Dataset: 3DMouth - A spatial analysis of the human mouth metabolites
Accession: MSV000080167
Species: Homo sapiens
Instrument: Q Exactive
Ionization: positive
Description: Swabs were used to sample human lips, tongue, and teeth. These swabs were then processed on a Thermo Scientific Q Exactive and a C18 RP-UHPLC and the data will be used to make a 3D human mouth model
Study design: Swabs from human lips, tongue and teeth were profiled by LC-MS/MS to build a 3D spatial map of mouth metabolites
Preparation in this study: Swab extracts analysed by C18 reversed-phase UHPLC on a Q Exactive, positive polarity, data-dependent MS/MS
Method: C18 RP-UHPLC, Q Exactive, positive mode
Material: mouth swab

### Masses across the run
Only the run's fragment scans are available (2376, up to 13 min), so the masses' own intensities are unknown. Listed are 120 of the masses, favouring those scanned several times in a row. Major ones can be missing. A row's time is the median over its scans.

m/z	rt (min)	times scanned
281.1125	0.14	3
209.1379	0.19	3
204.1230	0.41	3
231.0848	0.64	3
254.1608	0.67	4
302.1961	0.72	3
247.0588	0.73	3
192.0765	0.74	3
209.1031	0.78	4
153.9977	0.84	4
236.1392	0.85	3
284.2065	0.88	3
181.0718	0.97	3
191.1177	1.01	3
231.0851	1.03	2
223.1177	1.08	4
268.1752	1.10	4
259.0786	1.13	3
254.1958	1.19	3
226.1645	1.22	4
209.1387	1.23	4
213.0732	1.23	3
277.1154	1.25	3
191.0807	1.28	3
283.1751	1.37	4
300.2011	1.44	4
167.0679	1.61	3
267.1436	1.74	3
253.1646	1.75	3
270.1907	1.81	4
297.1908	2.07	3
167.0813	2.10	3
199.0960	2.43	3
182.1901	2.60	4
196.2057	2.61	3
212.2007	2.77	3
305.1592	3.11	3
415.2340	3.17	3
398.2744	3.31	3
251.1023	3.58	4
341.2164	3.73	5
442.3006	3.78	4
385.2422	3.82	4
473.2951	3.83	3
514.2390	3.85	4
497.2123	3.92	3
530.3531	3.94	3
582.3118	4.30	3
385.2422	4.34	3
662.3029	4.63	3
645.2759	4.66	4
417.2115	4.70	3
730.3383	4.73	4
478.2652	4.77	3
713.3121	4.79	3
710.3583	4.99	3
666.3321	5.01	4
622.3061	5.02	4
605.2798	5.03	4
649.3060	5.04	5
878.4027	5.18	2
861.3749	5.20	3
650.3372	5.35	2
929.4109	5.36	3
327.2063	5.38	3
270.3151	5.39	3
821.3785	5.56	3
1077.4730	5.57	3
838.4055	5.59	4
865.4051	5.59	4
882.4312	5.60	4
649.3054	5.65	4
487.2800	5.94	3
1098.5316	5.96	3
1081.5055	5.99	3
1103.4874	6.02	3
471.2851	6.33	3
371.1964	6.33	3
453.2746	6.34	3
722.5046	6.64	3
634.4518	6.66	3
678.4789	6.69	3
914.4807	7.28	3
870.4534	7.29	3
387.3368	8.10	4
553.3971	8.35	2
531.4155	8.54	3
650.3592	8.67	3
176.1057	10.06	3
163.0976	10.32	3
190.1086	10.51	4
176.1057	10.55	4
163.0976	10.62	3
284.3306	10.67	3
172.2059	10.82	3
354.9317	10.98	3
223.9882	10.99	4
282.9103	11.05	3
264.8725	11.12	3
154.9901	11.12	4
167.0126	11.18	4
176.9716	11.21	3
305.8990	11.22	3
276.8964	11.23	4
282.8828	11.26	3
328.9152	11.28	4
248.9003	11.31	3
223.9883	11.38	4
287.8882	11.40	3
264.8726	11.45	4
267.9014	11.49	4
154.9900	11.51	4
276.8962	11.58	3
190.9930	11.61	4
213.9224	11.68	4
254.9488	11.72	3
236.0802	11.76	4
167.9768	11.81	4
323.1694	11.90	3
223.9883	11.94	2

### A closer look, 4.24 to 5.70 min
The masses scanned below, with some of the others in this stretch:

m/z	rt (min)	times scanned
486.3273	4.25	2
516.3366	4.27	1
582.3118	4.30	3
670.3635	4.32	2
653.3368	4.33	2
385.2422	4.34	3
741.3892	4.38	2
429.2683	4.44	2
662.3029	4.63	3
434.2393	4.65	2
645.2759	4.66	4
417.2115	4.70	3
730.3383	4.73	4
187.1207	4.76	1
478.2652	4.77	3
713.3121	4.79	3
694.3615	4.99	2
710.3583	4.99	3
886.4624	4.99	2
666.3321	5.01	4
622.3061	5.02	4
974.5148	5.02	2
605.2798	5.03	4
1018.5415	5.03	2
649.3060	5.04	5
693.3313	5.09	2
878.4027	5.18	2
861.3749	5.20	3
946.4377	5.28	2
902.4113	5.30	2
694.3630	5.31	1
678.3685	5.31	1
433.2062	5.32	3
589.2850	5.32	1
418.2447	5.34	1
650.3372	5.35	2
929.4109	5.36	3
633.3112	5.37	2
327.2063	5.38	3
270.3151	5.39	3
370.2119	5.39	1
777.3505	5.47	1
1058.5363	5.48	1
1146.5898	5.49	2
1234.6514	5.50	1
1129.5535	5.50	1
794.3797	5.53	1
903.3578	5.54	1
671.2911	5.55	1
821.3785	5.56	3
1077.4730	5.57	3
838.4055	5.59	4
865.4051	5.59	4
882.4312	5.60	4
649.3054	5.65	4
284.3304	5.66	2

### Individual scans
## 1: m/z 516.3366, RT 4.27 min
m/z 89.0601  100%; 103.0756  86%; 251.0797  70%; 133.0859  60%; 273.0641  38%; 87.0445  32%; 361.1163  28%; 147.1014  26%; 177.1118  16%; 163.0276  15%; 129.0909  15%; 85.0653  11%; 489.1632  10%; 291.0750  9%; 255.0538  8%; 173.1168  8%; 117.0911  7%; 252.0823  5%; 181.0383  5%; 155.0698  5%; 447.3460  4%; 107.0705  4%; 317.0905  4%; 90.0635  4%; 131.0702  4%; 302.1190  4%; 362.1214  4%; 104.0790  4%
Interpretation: Ion formula probably C23H50NO11+. Confidence 0.58.
Peaks: m/z 85.0653 C5H9O+ | m/z 87.0445 C4H7O2+ | m/z 89.0601 C4H9O2+ | m/z 103.0756 C5H11O2+ | m/z 107.0705 C4H11O3+ | m/z 117.0911 C6H13O2+ | m/z 129.0909 C7H13O2+ | m/z 131.0702 C6H11O3+ | m/z 147.1014 C7H15O3+ | m/z 173.1168 C9H17O3+ | m/z 177.1118 C8H17O4+

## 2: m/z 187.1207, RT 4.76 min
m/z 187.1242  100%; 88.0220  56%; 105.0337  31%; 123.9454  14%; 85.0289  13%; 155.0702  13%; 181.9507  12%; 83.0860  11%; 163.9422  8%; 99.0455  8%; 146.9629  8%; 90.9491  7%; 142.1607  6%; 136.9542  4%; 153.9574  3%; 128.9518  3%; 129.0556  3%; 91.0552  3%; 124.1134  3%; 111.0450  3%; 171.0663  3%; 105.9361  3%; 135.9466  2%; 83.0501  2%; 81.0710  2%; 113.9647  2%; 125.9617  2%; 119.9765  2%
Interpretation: By mass alone: 124.1134 C8H14N+, 83.0860 C6H11+.

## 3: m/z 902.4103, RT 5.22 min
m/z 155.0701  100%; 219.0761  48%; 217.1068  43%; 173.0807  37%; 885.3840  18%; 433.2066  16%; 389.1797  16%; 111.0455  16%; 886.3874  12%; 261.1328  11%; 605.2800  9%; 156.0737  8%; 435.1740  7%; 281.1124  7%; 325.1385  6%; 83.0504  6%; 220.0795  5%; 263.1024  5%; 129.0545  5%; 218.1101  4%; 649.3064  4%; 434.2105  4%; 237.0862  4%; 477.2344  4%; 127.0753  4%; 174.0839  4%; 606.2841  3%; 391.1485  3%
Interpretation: Neutral losses: NH3 to 885.3840. By mass alone: 111.0455 C6H7O2+, 83.0504 C5H7O+.

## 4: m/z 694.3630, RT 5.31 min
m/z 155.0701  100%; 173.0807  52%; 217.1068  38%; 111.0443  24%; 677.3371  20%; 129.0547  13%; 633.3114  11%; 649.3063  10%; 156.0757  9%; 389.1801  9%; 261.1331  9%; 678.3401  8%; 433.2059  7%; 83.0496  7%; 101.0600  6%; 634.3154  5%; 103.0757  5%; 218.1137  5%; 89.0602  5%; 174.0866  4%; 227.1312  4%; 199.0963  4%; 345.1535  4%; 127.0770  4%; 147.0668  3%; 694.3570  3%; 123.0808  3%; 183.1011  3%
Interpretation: Ion formula probably C32H56NO15+. Confidence 0.53.
Peaks: m/z 83.0496 C5H7O+ | m/z 89.0602 C4H9O2+ | m/z 101.0600 C5H9O2+ | m/z 103.0757 C5H11O2+ | m/z 111.0443 C6H7O2+ | m/z 129.0547 C6H9O3+ | m/z 173.0807 C8H13O4+ | m/z 199.0963 C10H15O4+ | m/z 217.1068 C10H17O5+ | m/z 261.1331 C12H21O6+ | m/z 389.1801 C18H29O9+ | m/z 433.2059 C20H33O10+ | m/z 633.3114 C30H49O14+ | m/z 649.3063 C30H49O15+ | m/z 677.3371 C32H53O15+ | m/z 694.3570 precursor

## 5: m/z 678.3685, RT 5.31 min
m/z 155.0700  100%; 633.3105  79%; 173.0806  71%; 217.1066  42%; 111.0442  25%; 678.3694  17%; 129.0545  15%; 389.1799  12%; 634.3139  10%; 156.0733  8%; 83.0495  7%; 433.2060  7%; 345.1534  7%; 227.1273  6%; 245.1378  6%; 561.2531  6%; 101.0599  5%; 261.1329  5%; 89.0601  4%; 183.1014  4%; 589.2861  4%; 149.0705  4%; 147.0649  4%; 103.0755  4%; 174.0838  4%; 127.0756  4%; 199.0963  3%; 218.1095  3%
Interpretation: Ranked ion formulas (unconfirmed): C32H56NO14+ 0.18. Neutral losses: C2H7N to 633.3105.

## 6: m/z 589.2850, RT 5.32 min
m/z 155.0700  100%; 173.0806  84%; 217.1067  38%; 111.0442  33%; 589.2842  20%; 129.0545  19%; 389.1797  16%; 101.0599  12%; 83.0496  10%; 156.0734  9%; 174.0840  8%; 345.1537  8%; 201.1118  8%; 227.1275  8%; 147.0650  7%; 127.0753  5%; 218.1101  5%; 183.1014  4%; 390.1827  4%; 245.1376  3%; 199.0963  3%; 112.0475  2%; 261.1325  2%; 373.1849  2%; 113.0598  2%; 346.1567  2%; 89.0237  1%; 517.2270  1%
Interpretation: Ion formula probably C28H45O13+. Confidence 0.85.
Peaks: m/z 83.0496 C5H7O+ | m/z 101.0599 C5H9O2+ | m/z 111.0442 C6H7O2+ | m/z 127.0753 C7H11O2+ | m/z 129.0545 C6H9O3+ | m/z 147.0650 C6H11O4+ | m/z 173.0806 C8H13O4+ | m/z 183.1014 C10H15O3+ | m/z 201.1118 C10H17O4+ | m/z 217.1067 C10H17O5+ | m/z 227.1275 C12H19O4+ | m/z 345.1537 C16H25O8+ | m/z 389.1797 C18H29O9+ | m/z 589.2842 precursor

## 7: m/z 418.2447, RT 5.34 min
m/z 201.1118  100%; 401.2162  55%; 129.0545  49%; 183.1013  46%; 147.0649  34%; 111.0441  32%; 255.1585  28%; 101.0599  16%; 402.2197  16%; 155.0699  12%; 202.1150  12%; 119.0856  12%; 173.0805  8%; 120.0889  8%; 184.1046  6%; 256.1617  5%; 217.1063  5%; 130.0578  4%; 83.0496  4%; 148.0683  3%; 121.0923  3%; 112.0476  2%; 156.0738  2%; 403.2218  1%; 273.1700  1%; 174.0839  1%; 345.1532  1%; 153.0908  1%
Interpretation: Probably not a sample metabolite as such: magnesium adduct ion, MgC17H38N4O4S+. Confidence 0.56.

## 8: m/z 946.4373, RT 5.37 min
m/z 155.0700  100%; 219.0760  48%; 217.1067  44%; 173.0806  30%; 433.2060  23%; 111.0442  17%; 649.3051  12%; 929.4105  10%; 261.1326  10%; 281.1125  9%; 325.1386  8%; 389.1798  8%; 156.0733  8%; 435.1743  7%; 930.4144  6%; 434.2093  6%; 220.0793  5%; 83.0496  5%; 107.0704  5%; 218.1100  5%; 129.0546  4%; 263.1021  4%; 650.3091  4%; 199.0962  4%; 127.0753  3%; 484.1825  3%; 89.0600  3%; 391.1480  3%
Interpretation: Neutral losses: NH3 to 929.4105. By mass alone: 107.0704 C4H11O3+.

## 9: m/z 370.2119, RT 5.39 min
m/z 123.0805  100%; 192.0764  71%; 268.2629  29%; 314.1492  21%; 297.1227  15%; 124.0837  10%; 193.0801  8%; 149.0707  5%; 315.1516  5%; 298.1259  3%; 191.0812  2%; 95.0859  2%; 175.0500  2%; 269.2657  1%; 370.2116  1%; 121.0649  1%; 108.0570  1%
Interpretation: C21H28N3O3+; most likely C21H27N3O3 as [M+H]+. No structure assigned. Confidence 0.87.
Peaks: m/z 123.0805 C8H11O+ | m/z 149.0707 C8H9N2O+ | m/z 192.0764 C9H10N3O2+ | m/z 297.1227 C17H17N2O3+ | m/z 314.1492 C17H20N3O3+ | m/z 370.2116 precursor

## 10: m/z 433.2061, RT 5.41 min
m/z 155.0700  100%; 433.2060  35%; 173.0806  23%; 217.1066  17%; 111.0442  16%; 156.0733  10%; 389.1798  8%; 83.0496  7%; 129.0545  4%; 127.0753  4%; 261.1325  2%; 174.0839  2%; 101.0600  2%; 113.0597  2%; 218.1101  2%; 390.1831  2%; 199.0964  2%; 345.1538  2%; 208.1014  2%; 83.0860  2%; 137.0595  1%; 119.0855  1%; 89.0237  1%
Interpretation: [M+H]+ of C20H32O10; best candidate, uncertain: 1,4,7,14,17,20-hexaoxacyclohexacosane-8,13,21,26-tetrone, O=C1CCCCC(=O)OCCOCCOC(=O)CCCCC(=O)OCCOCCO1. Confidence 0.67.
Peaks: m/z 83.0496 C5H7O+ | m/z 111.0442 C6H7O2+ | m/z 127.0753 C7H11O2+ | m/z 129.0545 C6H9O3+ | m/z 173.0806 C8H13O4+ | m/z 217.1066 C10H17O5+ | m/z 389.1798 C18H29O9+ | m/z 433.2060 precursor
Chance of each structure for C20H32O10 [M+H]+: 1,4,7,14,17,20-hexaoxacyclohexacosane-8,13,21,26-tetrone, O=C1CCCCC(=O)OCCOCCOC(=O)CCCCC(=O)OCCOCCO1, p=0.67 | none of these, p=0.33

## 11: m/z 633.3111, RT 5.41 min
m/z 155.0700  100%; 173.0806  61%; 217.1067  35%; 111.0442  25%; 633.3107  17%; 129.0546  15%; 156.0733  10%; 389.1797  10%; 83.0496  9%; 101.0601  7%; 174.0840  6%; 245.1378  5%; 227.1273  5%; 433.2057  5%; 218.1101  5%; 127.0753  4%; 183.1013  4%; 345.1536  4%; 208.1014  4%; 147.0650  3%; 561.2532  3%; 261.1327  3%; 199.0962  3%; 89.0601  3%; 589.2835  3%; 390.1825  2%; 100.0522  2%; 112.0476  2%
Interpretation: Ion formula probably C30H49O14+. Confidence 0.69.
Peaks: m/z 83.0496 C5H7O+ | m/z 101.0601 C5H9O2+ | m/z 111.0442 C6H7O2+ | m/z 127.0753 C7H11O2+ | m/z 129.0546 C6H9O3+ | m/z 173.0806 C8H13O4+ | m/z 183.1013 C10H15O3+ | m/z 217.1067 C10H17O5+ | m/z 227.1273 C12H19O4+ | m/z 245.1378 C12H21O5+ | m/z 345.1536 C16H25O8+ | m/z 389.1797 C18H29O9+ | m/z 433.2057 C20H33O10+ | m/z 633.3107 precursor

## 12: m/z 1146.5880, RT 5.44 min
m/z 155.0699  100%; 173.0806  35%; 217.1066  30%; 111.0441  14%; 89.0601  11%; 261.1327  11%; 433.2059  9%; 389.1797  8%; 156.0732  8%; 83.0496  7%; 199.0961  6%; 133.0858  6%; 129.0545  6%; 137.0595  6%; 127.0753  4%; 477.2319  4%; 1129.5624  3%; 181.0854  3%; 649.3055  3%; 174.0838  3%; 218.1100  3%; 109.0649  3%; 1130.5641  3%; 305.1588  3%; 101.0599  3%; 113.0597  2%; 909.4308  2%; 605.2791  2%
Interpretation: Ion formula probably C52H92NO26+. This ion alone may not settle the call. Confidence 0.74.
Peaks: m/z 83.0496 C5H7O+ | m/z 89.0601 C4H9O2+ | m/z 111.0441 C6H7O2+ | m/z 127.0753 C7H11O2+ | m/z 129.0545 C6H9O3+ | m/z 137.0595 C8H9O2+ | m/z 173.0806 C8H13O4+ | m/z 199.0961 C10H15O4+ | m/z 217.1066 C10H17O5+ | m/z 261.1327 C12H21O6+ | m/z 389.1797 C18H29O9+

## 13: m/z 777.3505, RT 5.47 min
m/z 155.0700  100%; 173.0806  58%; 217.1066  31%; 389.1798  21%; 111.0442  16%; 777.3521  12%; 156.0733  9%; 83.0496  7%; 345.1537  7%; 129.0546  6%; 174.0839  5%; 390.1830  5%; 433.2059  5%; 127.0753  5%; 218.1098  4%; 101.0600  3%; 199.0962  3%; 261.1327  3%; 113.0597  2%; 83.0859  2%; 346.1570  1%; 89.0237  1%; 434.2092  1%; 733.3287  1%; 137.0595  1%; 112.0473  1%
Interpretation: Ion formula probably C36H57O18+. This ion alone may not settle the call. Confidence 0.74.
Peaks: m/z 83.0496 C5H7O+ | m/z 111.0442 C6H7O2+ | m/z 127.0753 C7H11O2+ | m/z 129.0546 C6H9O3+ | m/z 173.0806 C8H13O4+ | m/z 217.1066 C10H17O5+ | m/z 345.1537 C16H25O8+ | m/z 389.1798 C18H29O9+ | m/z 433.2059 C20H33O10+ | m/z 777.3521 precursor

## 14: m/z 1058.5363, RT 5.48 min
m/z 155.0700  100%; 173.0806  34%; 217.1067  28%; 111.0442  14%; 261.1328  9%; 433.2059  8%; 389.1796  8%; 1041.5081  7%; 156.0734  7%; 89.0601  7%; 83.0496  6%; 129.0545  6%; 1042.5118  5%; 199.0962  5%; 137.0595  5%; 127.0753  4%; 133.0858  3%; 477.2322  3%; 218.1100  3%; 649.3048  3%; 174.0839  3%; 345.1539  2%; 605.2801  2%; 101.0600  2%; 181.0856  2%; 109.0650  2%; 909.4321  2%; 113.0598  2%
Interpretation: Ion formula probably C48H84NO24+. Confidence 0.53.
Peaks: m/z 83.0496 C5H7O+ | m/z 89.0601 C4H9O2+ | m/z 111.0442 C6H7O2+ | m/z 127.0753 C7H11O2+ | m/z 129.0545 C6H9O3+ | m/z 137.0595 C8H9O2+ | m/z 173.0806 C8H13O4+ | m/z 199.0962 C10H15O4+ | m/z 217.1067 C10H17O5+ | m/z 261.1328 C12H21O6+ | m/z 389.1796 C18H29O9+ | m/z 433.2059 C20H33O10+ | m/z 1041.5081 C48H81O24+ | m/z 1042.5118 C47H80NO24+

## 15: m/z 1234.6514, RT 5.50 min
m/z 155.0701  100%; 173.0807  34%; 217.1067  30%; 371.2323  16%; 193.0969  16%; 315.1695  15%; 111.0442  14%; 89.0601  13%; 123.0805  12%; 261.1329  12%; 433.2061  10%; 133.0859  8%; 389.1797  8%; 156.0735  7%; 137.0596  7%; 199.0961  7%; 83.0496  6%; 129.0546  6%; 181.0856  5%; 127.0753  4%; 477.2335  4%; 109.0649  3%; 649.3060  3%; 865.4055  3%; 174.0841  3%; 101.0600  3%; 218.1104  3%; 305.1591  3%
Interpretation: Ion formula probably C56H100NO28+. This ion alone may not settle the call. Confidence 0.53.
Peaks: m/z 83.0496 C5H7O+ | m/z 89.0601 C4H9O2+ | m/z 111.0442 C6H7O2+ | m/z 123.0805 C8H11O+ | m/z 127.0753 C7H11O2+ | m/z 129.0546 C6H9O3+ | m/z 137.0596 C8H9O2+ | m/z 173.0807 C8H13O4+ | m/z 181.0856 C10H13O3+ | m/z 199.0961 C10H15O4+ | m/z 217.1067 C10H17O5+ | m/z 261.1329 C12H21O6+ | m/z 389.1797 C18H29O9+ | m/z 433.2061 C20H33O10+

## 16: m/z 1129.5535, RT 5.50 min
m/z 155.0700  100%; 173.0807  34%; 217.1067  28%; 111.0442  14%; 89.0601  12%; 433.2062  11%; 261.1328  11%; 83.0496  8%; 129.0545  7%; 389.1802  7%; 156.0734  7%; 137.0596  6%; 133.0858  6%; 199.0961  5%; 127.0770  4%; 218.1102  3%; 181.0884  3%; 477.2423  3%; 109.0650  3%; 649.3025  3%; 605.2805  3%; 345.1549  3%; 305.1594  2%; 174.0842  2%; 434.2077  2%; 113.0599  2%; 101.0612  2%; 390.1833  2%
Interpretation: Ion formula probably C52H89O26+. This ion alone may not settle the call. Confidence 0.77.
Peaks: m/z 83.0496 C5H7O+ | m/z 89.0601 C4H9O2+ | m/z 111.0442 C6H7O2+ | m/z 127.0770 C7H11O2+ | m/z 129.0545 C6H9O3+ | m/z 137.0596 C8H9O2+ | m/z 173.0807 C8H13O4+ | m/z 199.0961 C10H15O4+ | m/z 217.1067 C10H17O5+ | m/z 261.1328 C12H21O6+ | m/z 389.1802 C18H29O9+ | m/z 433.2062 C20H33O10+

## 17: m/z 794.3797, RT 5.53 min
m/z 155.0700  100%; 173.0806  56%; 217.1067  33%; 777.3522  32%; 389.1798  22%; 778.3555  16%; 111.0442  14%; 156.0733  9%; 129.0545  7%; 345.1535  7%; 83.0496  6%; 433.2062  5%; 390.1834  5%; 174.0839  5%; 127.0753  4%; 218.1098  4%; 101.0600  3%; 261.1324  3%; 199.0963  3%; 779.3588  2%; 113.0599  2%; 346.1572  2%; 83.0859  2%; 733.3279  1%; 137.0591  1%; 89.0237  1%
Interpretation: Ion formula probably C36H60NO18+. Confidence 0.56.
Peaks: m/z 83.0496 C5H7O+ | m/z 111.0442 C6H7O2+ | m/z 129.0545 C6H9O3+ | m/z 173.0806 C8H13O4+ | m/z 217.1067 C10H17O5+ | m/z 345.1535 C16H25O8+ | m/z 389.1798 C18H29O9+ | m/z 433.2062 C20H33O10+ | m/z 777.3522 C36H57O18+ | m/z 778.3555 C35H56NO18+

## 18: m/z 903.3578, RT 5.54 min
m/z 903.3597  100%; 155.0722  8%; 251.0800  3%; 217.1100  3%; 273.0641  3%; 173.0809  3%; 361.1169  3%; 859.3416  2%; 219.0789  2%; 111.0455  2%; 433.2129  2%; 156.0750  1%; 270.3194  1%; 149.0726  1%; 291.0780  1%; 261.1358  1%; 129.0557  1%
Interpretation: Ion formula probably C40H64KO20+. This ion alone may not settle the call.

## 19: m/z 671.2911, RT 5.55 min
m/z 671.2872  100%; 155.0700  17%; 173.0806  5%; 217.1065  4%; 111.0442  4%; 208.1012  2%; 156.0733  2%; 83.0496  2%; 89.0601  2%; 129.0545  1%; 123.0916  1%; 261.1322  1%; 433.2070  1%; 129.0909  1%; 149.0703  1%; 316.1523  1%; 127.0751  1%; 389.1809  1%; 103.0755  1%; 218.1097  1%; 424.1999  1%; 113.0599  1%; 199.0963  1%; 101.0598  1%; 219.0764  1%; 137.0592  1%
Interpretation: C30H48NaO15+; most likely C30H48O15 as [M+Na]+. No structure assigned. This ion alone may not settle the call. Confidence 0.88.
Peaks: m/z 83.0496 C5H7O+ | m/z 89.0601 C4H9O2+ | m/z 111.0442 C6H7O2+ | m/z 127.0751 C7H11O2+ | m/z 129.0545 C6H9O3+ | m/z 129.0909 C7H13O2+ | m/z 173.0806 C8H13O4+ | m/z 671.2872 precursor

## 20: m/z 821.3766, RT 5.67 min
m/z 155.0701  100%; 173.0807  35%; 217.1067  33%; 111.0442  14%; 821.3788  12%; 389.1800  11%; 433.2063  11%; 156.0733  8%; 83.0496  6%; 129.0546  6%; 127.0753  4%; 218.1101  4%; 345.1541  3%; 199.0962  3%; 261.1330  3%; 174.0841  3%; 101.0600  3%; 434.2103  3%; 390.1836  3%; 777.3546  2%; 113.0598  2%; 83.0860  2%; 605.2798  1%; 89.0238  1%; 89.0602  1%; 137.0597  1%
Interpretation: Ion formula probably C38H61O19+. Confidence 0.58.
Peaks: m/z 83.0496 C5H7O+ | m/z 111.0442 C6H7O2+ | m/z 127.0753 C7H11O2+ | m/z 129.0546 C6H9O3+ | m/z 173.0807 C8H13O4+ | m/z 217.1067 C10H17O5+ | m/z 389.1800 C18H29O9+ | m/z 433.2063 C20H33O10+ | m/z 821.3788 precursor
Chance of each structure for C38H60O19 [M+H]+: O=C1CCCCC(=O)OCCOCCOC(=O)CCCCC(=O)OCCOC(=O)CCCCC(=O)OCCOCCOC(=O)CCCCC(=O)OCCOCCO1 (in silico), p=0.18 | none of these, p=0.82

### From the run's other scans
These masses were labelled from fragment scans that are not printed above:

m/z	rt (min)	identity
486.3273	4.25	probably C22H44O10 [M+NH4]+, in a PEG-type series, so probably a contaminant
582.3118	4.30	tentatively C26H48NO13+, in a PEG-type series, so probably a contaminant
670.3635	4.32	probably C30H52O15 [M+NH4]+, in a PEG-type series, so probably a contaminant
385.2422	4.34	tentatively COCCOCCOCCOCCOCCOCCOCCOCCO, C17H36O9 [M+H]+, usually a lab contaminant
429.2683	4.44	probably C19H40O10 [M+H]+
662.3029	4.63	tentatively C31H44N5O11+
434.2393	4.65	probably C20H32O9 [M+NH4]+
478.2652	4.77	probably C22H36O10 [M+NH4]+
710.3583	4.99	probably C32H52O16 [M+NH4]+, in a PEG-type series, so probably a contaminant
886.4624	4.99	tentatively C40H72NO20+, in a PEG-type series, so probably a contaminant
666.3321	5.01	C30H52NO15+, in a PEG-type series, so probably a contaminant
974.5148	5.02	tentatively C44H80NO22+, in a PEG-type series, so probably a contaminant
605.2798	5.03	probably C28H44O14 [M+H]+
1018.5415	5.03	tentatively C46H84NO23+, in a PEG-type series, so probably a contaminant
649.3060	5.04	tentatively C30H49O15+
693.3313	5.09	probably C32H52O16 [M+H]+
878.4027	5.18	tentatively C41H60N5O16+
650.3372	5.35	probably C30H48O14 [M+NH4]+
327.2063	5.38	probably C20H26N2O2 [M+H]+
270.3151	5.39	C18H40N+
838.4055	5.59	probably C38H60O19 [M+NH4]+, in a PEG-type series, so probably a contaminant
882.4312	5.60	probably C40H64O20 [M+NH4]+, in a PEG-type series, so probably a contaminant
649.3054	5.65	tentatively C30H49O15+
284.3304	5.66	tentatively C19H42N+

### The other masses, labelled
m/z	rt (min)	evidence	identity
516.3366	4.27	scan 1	tentatively C23H50NO11+
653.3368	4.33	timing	probably [M+H]+ of the molecule that gives 670.3635 (C30H52O15), in a PEG-type series, so probably a contaminant
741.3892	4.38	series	probably a PEG-type polymer or detergent, one of a series 44.026 Da apart in neutral mass
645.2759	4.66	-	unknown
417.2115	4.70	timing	probably [M+H]+ of the molecule that gives 434.2393 (C20H32O9)
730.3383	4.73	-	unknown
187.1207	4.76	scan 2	unknown
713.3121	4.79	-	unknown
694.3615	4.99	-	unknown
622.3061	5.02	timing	probably [M+NH4]+ of the molecule that gives 605.2798 (C28H44O14)
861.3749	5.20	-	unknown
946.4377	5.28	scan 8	unknown
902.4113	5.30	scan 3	unknown
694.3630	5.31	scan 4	tentatively C32H56NO15+
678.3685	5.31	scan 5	unknown
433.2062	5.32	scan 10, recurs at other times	tentatively 1,4,7,14,17,20-hexaoxacyclohexacosane-8,13,21,26-tetrone, C20H32O10 [M+H]+, usually a lab contaminant (perhaps background, or a peak's tail)
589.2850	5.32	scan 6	tentatively C28H45O13+
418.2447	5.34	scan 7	probably a magnesium adduct ion
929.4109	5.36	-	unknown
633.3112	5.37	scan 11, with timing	probably [M+H]+ of the molecule that gives 650.3372 (C30H48O14)
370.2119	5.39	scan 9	probably C21H27N3O3 [M+H]+
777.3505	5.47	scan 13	tentatively C36H57O18+
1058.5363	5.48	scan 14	tentatively C48H84NO24+, in a PEG-type series, so probably a contaminant
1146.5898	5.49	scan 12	tentatively C52H92NO26+, in a PEG-type series, so probably a contaminant
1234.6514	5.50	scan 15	tentatively C56H100NO28+, in a PEG-type series, so probably a contaminant
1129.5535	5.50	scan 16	tentatively C52H89O26+
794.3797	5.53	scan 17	tentatively C36H60NO18+, in a PEG-type series, so probably a contaminant
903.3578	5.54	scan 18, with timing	probably [M+K]+ of the molecule that gives 882.4312 (C40H64O20), in a PEG-type series, so probably a contaminant
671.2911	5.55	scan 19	probably C30H48O15 [M+Na]+
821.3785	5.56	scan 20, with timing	probably [M+H]+ of the molecule that gives 838.4055 (C38H60O19), in a PEG-type series, so probably a contaminant
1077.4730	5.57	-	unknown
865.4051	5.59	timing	probably [M+H]+ of the molecule that gives 882.4312 (C40H64O20), in a PEG-type series, so probably a contaminant

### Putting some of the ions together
- At 4.32 min, 2 masses probably come from one molecule, C30H52O15, in a PEG-type series, so probably a contaminant: 670.3635 [M+NH4]+ and 653.3368 [M+H]+.
- At 4.65 min, 2 masses probably come from one molecule, C20H32O9: 434.2393 [M+NH4]+ and 417.2115 [M+H]+.
- At 5.03 min, 2 masses probably come from one molecule, C28H44O14: 605.2798 [M+H]+ and 622.3061 [M+NH4]+.
- At 5.35 min, 2 masses probably come from one molecule, C30H48O14: 650.3372 [M+NH4]+ and 633.3112 [M+H]+.
- At 5.59 min, 2 masses probably come from one molecule, C38H60O19, in a PEG-type series, so probably a contaminant: 838.4055 [M+NH4]+ and 821.3785 [M+H]+.
- At 5.60 min, 3 masses probably come from one molecule, C40H64O20, in a PEG-type series, so probably a contaminant: 882.4312 [M+NH4]+, 865.4051 [M+H]+ and 903.3578 [M+K]+.